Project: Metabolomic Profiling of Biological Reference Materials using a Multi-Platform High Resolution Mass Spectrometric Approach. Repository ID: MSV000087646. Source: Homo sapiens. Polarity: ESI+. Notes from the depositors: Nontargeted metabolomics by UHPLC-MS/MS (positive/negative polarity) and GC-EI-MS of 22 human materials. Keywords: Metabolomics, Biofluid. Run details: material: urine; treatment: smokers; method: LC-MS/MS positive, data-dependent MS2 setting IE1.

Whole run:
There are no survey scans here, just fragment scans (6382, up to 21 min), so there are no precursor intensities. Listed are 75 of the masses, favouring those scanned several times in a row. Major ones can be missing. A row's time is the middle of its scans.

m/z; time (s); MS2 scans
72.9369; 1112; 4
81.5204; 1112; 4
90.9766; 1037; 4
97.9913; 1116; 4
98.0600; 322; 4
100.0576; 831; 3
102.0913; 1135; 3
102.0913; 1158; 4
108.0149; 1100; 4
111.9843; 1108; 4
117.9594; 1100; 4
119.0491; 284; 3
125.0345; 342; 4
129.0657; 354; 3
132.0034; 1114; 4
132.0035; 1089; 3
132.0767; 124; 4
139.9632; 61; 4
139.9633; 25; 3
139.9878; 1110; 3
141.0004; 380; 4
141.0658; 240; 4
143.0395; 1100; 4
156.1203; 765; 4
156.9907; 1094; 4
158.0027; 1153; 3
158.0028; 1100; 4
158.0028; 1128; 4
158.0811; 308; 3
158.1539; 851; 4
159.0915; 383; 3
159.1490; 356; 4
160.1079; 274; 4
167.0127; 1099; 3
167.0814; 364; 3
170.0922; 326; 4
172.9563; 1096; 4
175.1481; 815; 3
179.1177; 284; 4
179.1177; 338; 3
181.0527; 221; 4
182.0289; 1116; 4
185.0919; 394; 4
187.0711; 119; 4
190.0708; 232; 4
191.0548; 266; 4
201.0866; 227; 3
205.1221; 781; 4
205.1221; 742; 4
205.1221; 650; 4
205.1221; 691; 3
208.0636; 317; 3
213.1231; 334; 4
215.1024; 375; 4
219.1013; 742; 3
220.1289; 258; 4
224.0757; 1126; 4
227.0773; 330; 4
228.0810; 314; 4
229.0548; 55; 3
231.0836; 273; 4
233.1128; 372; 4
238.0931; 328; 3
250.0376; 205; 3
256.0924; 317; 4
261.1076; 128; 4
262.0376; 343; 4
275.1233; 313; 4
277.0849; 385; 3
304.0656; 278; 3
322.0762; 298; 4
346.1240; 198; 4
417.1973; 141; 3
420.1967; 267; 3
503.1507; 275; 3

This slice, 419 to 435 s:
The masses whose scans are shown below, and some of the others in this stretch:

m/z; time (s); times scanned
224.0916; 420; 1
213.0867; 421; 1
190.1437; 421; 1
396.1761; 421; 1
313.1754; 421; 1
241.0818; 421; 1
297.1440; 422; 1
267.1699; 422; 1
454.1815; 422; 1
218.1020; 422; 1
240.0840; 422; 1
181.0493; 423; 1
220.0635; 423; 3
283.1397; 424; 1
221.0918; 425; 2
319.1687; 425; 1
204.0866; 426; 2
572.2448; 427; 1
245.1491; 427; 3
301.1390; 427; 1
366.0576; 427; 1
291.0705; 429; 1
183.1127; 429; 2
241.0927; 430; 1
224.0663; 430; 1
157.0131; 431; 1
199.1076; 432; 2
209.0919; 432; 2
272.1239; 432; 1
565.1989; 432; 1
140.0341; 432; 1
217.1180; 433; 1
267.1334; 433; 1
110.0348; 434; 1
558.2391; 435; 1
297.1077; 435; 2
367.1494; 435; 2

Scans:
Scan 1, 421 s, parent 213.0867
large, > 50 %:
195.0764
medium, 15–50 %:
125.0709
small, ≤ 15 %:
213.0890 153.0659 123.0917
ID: Ion formula C9H13N2O4+; adduct and structure open. (p = 1.00). Class: Carboxylic acids and derivatives.
Peak assignments:
- 123.0917 = C7H11N2+ (loss of C2H2O4)
- 125.0709 = C6H9N2O+ (loss of C3H4O3)
- 153.0659 = C7H9N2O2+ (loss of C2H4O2)
- 195.0764 = C9H11N2O3+ (loss of H2O)
- 213.0890 = C9H13N2O4+ (precursor)

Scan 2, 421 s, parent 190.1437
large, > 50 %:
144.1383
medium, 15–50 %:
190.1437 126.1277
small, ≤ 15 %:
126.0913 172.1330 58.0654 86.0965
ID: C9H20NO3+; most likely C9H19NO3 as [M+H]+. No structure assigned. (p = 0.99). Class: Carboxylic acids and derivatives.
Peak assignments:
- 58.0654 = C3H8N+ (loss of C6H12O3)
- 86.0965 = C5H12N+ (loss of C4H8O3)
- 126.0913 = C7H12NO+
- 126.1277 = C8H16N+ (loss of CH2O2 + H2O)
- 144.1383 = C8H18NO+ (loss of CH2O2)
- 172.1330 = C9H18NO2+ (loss of H2O)
- 190.1437 = C9H20NO3+ (precursor)
Chance of each structure for C9H19NO3 [M+H]+:
- 2-(2-hydroxypropylamino)-3-methylpentanoic acid, CCC(C)C(NCC(C)O)C(=O)O, p=0.19
- 2-(2-hydroxypropylamino)hexanoic acid, CCCCC(NCC(C)O)C(=O)O, p=0.13
- 2-(2-hydroxypropylamino)-4-methylpentanoic acid, CC(C)CC(NCC(C)O)C(=O)O, p=0.04
- something else, p=0.64

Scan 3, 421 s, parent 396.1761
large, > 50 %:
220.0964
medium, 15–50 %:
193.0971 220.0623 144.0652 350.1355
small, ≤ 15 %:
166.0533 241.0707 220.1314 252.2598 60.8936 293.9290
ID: Best ion formula, uncertain: C18H26N3O7+. Another ion of the same compound would help confirm this. (p = 0.55).
Peak assignments:
- 144.0652 = C6H10NO3+
- 193.0971 = C10H13N2O2+
- 220.0964 = C12H14NO3+ (loss of C6H12N2O4)
- 241.0707 = C11H13O6+ (loss of C7H13N3O)
- 350.1355 = C16H20N3O6+ (loss of C2H6O)

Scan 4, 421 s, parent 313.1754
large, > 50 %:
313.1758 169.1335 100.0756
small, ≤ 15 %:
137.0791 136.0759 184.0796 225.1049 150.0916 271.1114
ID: Best ion formula, uncertain: C15H25N2O5+. (p = 0.69).
Peak assignments:
- 100.0756 = C5H10NO+
- 136.0759 = C8H10NO+ (loss of C7H15NO4)
- 150.0916 = C9H12NO+ (loss of C6H13NO4)
- 169.1335 = C9H17N2O+ (loss of C6H8O4)
- 313.1758 = C15H25N2O5+ (precursor)

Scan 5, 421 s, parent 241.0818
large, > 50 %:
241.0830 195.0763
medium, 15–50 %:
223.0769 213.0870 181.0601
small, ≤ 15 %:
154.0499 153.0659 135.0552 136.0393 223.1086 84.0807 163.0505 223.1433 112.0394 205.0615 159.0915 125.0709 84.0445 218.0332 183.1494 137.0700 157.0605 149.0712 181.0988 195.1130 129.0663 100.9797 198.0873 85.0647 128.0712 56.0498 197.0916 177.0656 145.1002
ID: C10H13N2O5+; most likely C10H12N2O5 as [M+H]+. No structure assigned. (p = 0.84).
Peak assignments:
- 56.0498 = C3H6N+ (loss of C7H7NO5)
- 84.0445 = C4H6NO+ (loss of C6H7NO4)
- 84.0807 = C5H10N+ (loss of C5H3NO5)
- 85.0647 = C5H9O+ (loss of C5H4N2O4)
- 112.0394 = C5H6NO2+ (loss of C5H7NO3)
- 125.0709 = C6H9N2O+ (loss of C4H4O4)
- 128.0712 = C6H10NO2+ (loss of C4H3NO3)
- 129.0663 = C5H9N2O2+ (loss of C5H4O3)
- 135.0552 = C7H7N2O+ (loss of C3H6O4)
- 136.0393 = C7H6NO2+ (loss of C3H7NO3)
- 137.0700 = C7H9N2O+ (loss of C3H4O4)
- 149.0712 = C8H9N2O+ (loss of C2H4O4)
- 153.0659 = C7H9N2O2+ (loss of C3H4O3)
- 154.0499 = C7H8NO3+ (loss of C3H5NO2)
- 157.0605 = C6H9N2O3+ (loss of C4H4O2)
- 163.0505 = C8H7N2O2+ (loss of C2H6O3)
- 177.0656 = C9H9N2O2+ (loss of CH2O2 + H2O)
- 181.0601 = C8H9N2O3+ (loss of C2H4O2)
- 195.0763 = C9H11N2O3+ (loss of CH2O2)
- 197.0916 = C9H13N2O3+ (loss of CO2)
- 205.0615 = C10H9N2O3+ (loss of 2 H2O)
- 213.0870 = C9H13N2O4+ (loss of CO)
- 241.0830 = C10H13N2O5+ (precursor)

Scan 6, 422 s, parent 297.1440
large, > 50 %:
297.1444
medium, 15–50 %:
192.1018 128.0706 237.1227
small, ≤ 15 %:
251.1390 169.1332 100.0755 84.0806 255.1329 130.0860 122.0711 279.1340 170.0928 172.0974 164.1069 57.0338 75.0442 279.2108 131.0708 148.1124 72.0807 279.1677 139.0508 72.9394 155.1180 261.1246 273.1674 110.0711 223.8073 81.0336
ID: C14H21N2O5+; most likely C14H20N2O5 as [M+H]+. No structure assigned. (p = 0.93). Class: Carboxylic acids and derivatives.
Peak assignments:
- 57.0338 = C3H5O+
- 72.0807 = C4H10N+
- 75.0442 = C3H7O2+
- 81.0336 = C5H5O+
- 84.0806 = C5H10N+
- 100.0755 = C5H10NO+ (loss of C9H11NO4)
- 128.0706 = C6H10NO2+ (loss of C8H11NO3)
- 130.0860 = C6H12NO2+ (loss of C8H9NO3)
- 131.0708 = C6H11O3+ (loss of C8H10N2O2)
- 139.0508 = C6H7N2O2+ (loss of C8H14O3)
- 148.1124 = C10H14N+ (loss of C4H7NO5)
- 155.1180 = C8H15N2O+ (loss of C6H6O4)
- 164.1069 = C10H14NO+ (loss of C4H7NO4)
- 169.1332 = C9H17N2O+ (loss of C5H4O4)
- 172.0974 = C8H14NO3+ (loss of C6H7NO2)
- 192.1018 = C11H14NO2+ (loss of C3H7NO3)
- 237.1227 = C12H17N2O3+ (loss of C2H4O2)
- 251.1390 = C13H19N2O3+ (loss of CH2O2)
- 255.1329 = C12H19N2O4+ (loss of C2H2O)
- 279.1340 = C14H19N2O4+ (loss of H2O)
- 297.1444 = C14H21N2O5+ (precursor)
Chance of each structure for C14H20N2O5 [M+H]+:
- CC(=O)NC(CCCCNCC(=O)c1ccco1)C(=O)O (in silico), p=0.21
- something else, p=0.79

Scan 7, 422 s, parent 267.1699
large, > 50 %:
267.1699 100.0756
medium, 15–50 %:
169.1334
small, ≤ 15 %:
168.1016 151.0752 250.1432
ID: C14H23N2O3+; most likely C14H22N2O3 as [M+H]+. No structure assigned. (p = 0.81).
Peak assignments:
- 100.0756 = C5H10NO+ (loss of C9H13NO2)
- 151.0752 = C9H11O2+ (loss of C5H12N2O)
- 168.1016 = C9H14NO2+ (loss of C5H9NO)
- 169.1334 = C9H17N2O+ (loss of C5H6O2)
- 250.1432 = C14H20NO3+ (loss of NH3)
- 267.1699 = C14H23N2O3+ (precursor)

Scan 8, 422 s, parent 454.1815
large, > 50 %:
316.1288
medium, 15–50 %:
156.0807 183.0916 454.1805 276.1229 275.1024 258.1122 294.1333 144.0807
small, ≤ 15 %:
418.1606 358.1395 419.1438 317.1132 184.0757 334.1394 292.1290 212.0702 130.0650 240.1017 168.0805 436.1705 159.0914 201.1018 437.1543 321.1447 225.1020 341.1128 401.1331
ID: C20H28N3O9+; most likely C20H27N3O9 as [M+H]+. No structure assigned. (p = 0.98).
Peak assignments:
- 130.0650 = C9H8N+
- 144.0807 = C10H10N+
- 156.0807 = C11H10N+
- 159.0914 = C10H11N2+
- 168.0805 = C12H10N+
- 183.0916 = C12H11N2+
- 184.0757 = C12H10NO+
- 201.1018 = C12H13N2O+
- 212.0702 = C13H10NO2+
- 225.1020 = C14H13N2O+
- 240.1017 = C15H14NO2+
- 258.1122 = C15H16NO3+ (loss of C5H12N2O6)
- 275.1024 = C14H15N2O4+ (loss of C6H13NO5)
- 276.1229 = C15H18NO4+ (loss of C5H10N2O5)
- 292.1290 = C14H18N3O4+ (loss of C6H10O5)
- 294.1333 = C15H20NO5+ (loss of C5H8N2O4)
- 316.1288 = C16H18N3O4+ (loss of C4H10O5)
- 317.1132 = C16H17N2O5+ (loss of C4H11NO4)
- 321.1447 = C16H21N2O5+ (loss of C4H7NO4)
- 334.1394 = C16H20N3O5+ (loss of C4H8O4)
- 341.1128 = C18H17N2O5+
- 358.1395 = C18H20N3O5+
- 401.1331 = C20H21N2O7+ (loss of 2 H2O + NH3)
- 418.1606 = C20H24N3O7+ (loss of 2 H2O)
- 419.1438 = C20H23N2O8+ (loss of H2O + NH3)
- 436.1705 = C20H26N3O8+ (loss of H2O)
- 437.1543 = C20H25N2O9+ (loss of NH3)
- 454.1805 = C20H28N3O9+ (precursor)

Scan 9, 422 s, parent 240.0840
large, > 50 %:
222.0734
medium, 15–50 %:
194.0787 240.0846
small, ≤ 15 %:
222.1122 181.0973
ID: C9H15NNaO5+; most likely C9H15NO5 as [M+Na]+. No structure assigned. Another ion of the same compound would help confirm this. (p = 0.91).
Peak assignments:
- 194.0787 = C8H13NNaO3+ (loss of CH2O2)
- 222.0734 = C9H13NNaO4+ (loss of H2O)
- 240.0846 = C9H15NNaO5+ (precursor)

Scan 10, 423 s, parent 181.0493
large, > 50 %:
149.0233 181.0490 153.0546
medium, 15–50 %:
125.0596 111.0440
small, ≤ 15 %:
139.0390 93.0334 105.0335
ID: Ion formula C9H9O4+; adduct and structure open. (p = 0.99). Class: Phenols.
Peak assignments:
- 93.0334 = C6H5O+ (loss of C3H4O3)
- 105.0335 = C7H5O+ (loss of C2H4O3)
- 111.0440 = C6H7O2+ (loss of C3H2O2)
- 125.0596 = C7H9O2+ (loss of C2O2)
- 139.0390 = C7H7O3+ (loss of C2H2O)
- 149.0233 = C8H5O3+ (loss of CH4O)
- 153.0546 = C8H9O3+ (loss of CO)
- 181.0490 = C9H9O4+ (precursor)

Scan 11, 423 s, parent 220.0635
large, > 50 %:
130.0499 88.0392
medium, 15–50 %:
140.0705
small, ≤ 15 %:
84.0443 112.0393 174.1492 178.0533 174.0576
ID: Ion formula C8H14NO4S+; adduct and structure open. (p = 1.00).
Peak assignments:
- 84.0443 = C4H6NO+ (loss of C4H8O3S)
- 88.0392 = C3H6NO2+ (loss of C5H8O2S)
- 112.0393 = C5H6NO2+ (loss of C3H8O2S)
- 130.0499 = C5H8NO3+ (loss of C3H6OS)
- 140.0705 = C7H10NO2+ (loss of CH4O2S)
- 174.0576 = C7H12NO2S+ (loss of CH2O2)
- 178.0533 = C6H12NO3S+ (loss of C2H2O)

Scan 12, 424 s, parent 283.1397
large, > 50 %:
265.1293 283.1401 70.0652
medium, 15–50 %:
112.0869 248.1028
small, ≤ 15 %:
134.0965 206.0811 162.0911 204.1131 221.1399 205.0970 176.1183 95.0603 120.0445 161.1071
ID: C12H19N4O4+; most likely C12H18N4O4 as [M+H]+. No structure assigned. (p = 0.93). Class: Carboxylic acids and derivatives.
Peak assignments:
- 70.0652 = C4H8N+
- 95.0603 = C5H7N2+ (loss of C7H12N2O4)
- 112.0869 = C5H10N3+ (loss of C7H9NO4)
- 120.0445 = C7H6NO+ (loss of C5H13N3O3)
- 134.0965 = C9H12N+ (loss of C3H7N3O4)
- 161.1071 = C10H13N2+ (loss of C2H6N2O4)
- 162.0911 = C10H12NO+ (loss of C2H7N3O3)
- 176.1183 = C10H14N3+ (loss of C2H5NO4)
- 204.1131 = C11H14N3O+ (loss of CH5NO3)
- 205.0970 = C11H13N2O2+ (loss of CH6N2O2)
- 206.0811 = C11H12NO3+ (loss of CH7N3O)
- 221.1399 = C11H17N4O+ (loss of CH2O3)
- 248.1028 = C12H14N3O3+ (loss of H2O + NH3)
- 265.1293 = C12H17N4O3+ (loss of H2O)
- 283.1401 = C12H19N4O4+ (precursor)
Chance of each structure for C12H18N4O4 [M+H]+:
- N=C(N)NCCCC(C(=O)O)n1c(C=O)ccc1CO (in silico), p=0.13
- NC(N)=NCCCC(N=Cc1ccc(CO)o1)C(=O)O, p=0.09
- something else, p=0.78

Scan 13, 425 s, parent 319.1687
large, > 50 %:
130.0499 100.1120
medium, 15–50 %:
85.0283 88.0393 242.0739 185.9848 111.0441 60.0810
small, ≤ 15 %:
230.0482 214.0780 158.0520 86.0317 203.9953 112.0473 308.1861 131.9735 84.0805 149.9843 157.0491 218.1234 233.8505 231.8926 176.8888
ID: Ranked ion formulas (unconfirmed): C14H27N2O4S+ 0.19. Fragments with one fitting formula: 130.0499 C5H8NO3+, 111.0441 C6H7O2+, 100.1120 C6H14N+, 88.0393 C3H6NO2+, 85.0283 C4H5O2+, 84.0805 C5H10N+, 60.0810 C3H10N+. Possible markers: 85.0283 (the acylcarnitine marker).

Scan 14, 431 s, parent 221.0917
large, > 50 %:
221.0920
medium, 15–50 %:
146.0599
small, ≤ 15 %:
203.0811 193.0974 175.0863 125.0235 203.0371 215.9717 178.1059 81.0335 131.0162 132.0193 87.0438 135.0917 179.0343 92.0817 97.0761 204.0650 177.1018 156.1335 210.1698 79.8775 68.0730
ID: C11H13N2O3+; most likely C11H12N2O3 as [M+H]+. No structure assigned. (p = 0.84).
Peak assignments:
- 81.0335 = C5H5O+ (loss of C6H8N2O2)
- 87.0438 = C4H7O2+ (loss of C7H6N2O)
- 97.0761 = C5H9N2+ (loss of C6H4O3)
- 125.0235 = C6H5O3+ (loss of C5H8N2)
- 135.0917 = C8H11N2+ (loss of C3H2O3)
- 146.0599 = C9H8NO+ (loss of C2H5NO2)
- 175.0863 = C10H11N2O+ (loss of CH2O2)
- 177.1018 = C10H13N2O+ (loss of CO2)
- 193.0974 = C10H13N2O2+ (loss of CO)
- 203.0811 = C11H11N2O2+ (loss of H2O)
- 204.0650 = C11H10NO3+ (loss of NH3)
- 221.0920 = C11H13N2O3+ (precursor)

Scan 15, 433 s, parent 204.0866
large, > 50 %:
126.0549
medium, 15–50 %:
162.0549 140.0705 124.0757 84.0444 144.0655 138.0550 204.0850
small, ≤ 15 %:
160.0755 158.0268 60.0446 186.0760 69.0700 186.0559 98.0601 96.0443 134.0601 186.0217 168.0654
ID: Ion formula C8H14NO5+; adduct and structure open. (p = 1.00).
Peak assignments:
- 60.0446 = C2H6NO+ (loss of C6H8O4)
- 69.0700 = C5H9+ (loss of C3H5NO5)
- 84.0444 = C4H6NO+ (loss of C4H8O4)
- 96.0443 = C5H6NO+ (loss of C3H8O4)
- 98.0601 = C5H8NO+ (loss of C3H6O4)
- 124.0757 = C7H10NO+ (loss of CH4O4)
- 126.0549 = C6H8NO2+ (loss of C2H6O3)
- 138.0550 = C7H8NO2+
- 140.0705 = C7H10NO2+ (loss of CH2O2 + H2O)
- 144.0655 = C6H10NO3+ (loss of C2H4O2)
- 168.0654 = C8H10NO3+ (loss of 2 H2O)
- 186.0760 = C8H12NO4+ (loss of H2O)
- 204.0850 = C8H14NO5+ (precursor)

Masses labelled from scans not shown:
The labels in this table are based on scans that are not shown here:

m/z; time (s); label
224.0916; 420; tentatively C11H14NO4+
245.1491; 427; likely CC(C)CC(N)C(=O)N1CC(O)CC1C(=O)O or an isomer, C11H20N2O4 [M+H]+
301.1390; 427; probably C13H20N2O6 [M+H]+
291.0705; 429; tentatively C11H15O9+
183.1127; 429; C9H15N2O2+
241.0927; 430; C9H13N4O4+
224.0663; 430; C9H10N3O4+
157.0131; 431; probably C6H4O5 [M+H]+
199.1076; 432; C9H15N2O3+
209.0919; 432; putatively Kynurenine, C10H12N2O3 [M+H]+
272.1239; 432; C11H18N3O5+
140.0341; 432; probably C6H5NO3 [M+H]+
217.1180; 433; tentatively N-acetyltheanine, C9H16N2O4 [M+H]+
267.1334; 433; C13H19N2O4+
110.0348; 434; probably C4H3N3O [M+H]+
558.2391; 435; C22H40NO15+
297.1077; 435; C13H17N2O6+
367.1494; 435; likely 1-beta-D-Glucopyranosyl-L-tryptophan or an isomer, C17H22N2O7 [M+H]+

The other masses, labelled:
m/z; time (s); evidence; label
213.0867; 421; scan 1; C9H13N2O4+
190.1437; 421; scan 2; probably C9H19NO3 [M+H]+
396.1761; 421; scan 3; tentatively C18H26N3O7+
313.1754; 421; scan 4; tentatively C15H25N2O5+
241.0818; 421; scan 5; probably C10H12N2O5 [M+H]+
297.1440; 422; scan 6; probably C14H20N2O5 [M+H]+
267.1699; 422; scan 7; probably C14H22N2O3 [M+H]+
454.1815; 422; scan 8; probably C20H27N3O9 [M+H]+
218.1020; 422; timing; probably [M+H]+ of the molecule that gives 240.0840 (C9H15NO5)
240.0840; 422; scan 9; probably C9H15NO5 [M+Na]+
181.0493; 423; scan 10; C9H9O4+
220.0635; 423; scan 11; C8H14NO4S+
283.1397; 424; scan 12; probably C12H18N4O4 [M+H]+
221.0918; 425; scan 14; probably C11H12N2O3 [M+H]+
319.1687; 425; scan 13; unknown
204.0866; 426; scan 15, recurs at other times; C8H14NO5+ (perhaps background, or a peak's tail)
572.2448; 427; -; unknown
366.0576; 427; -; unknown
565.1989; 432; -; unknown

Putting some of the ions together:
- At 422 s, 2 masses probably come from one molecule, C9H15NO5: 240.0840 [M+Na]+ and 218.1020 [M+H]+.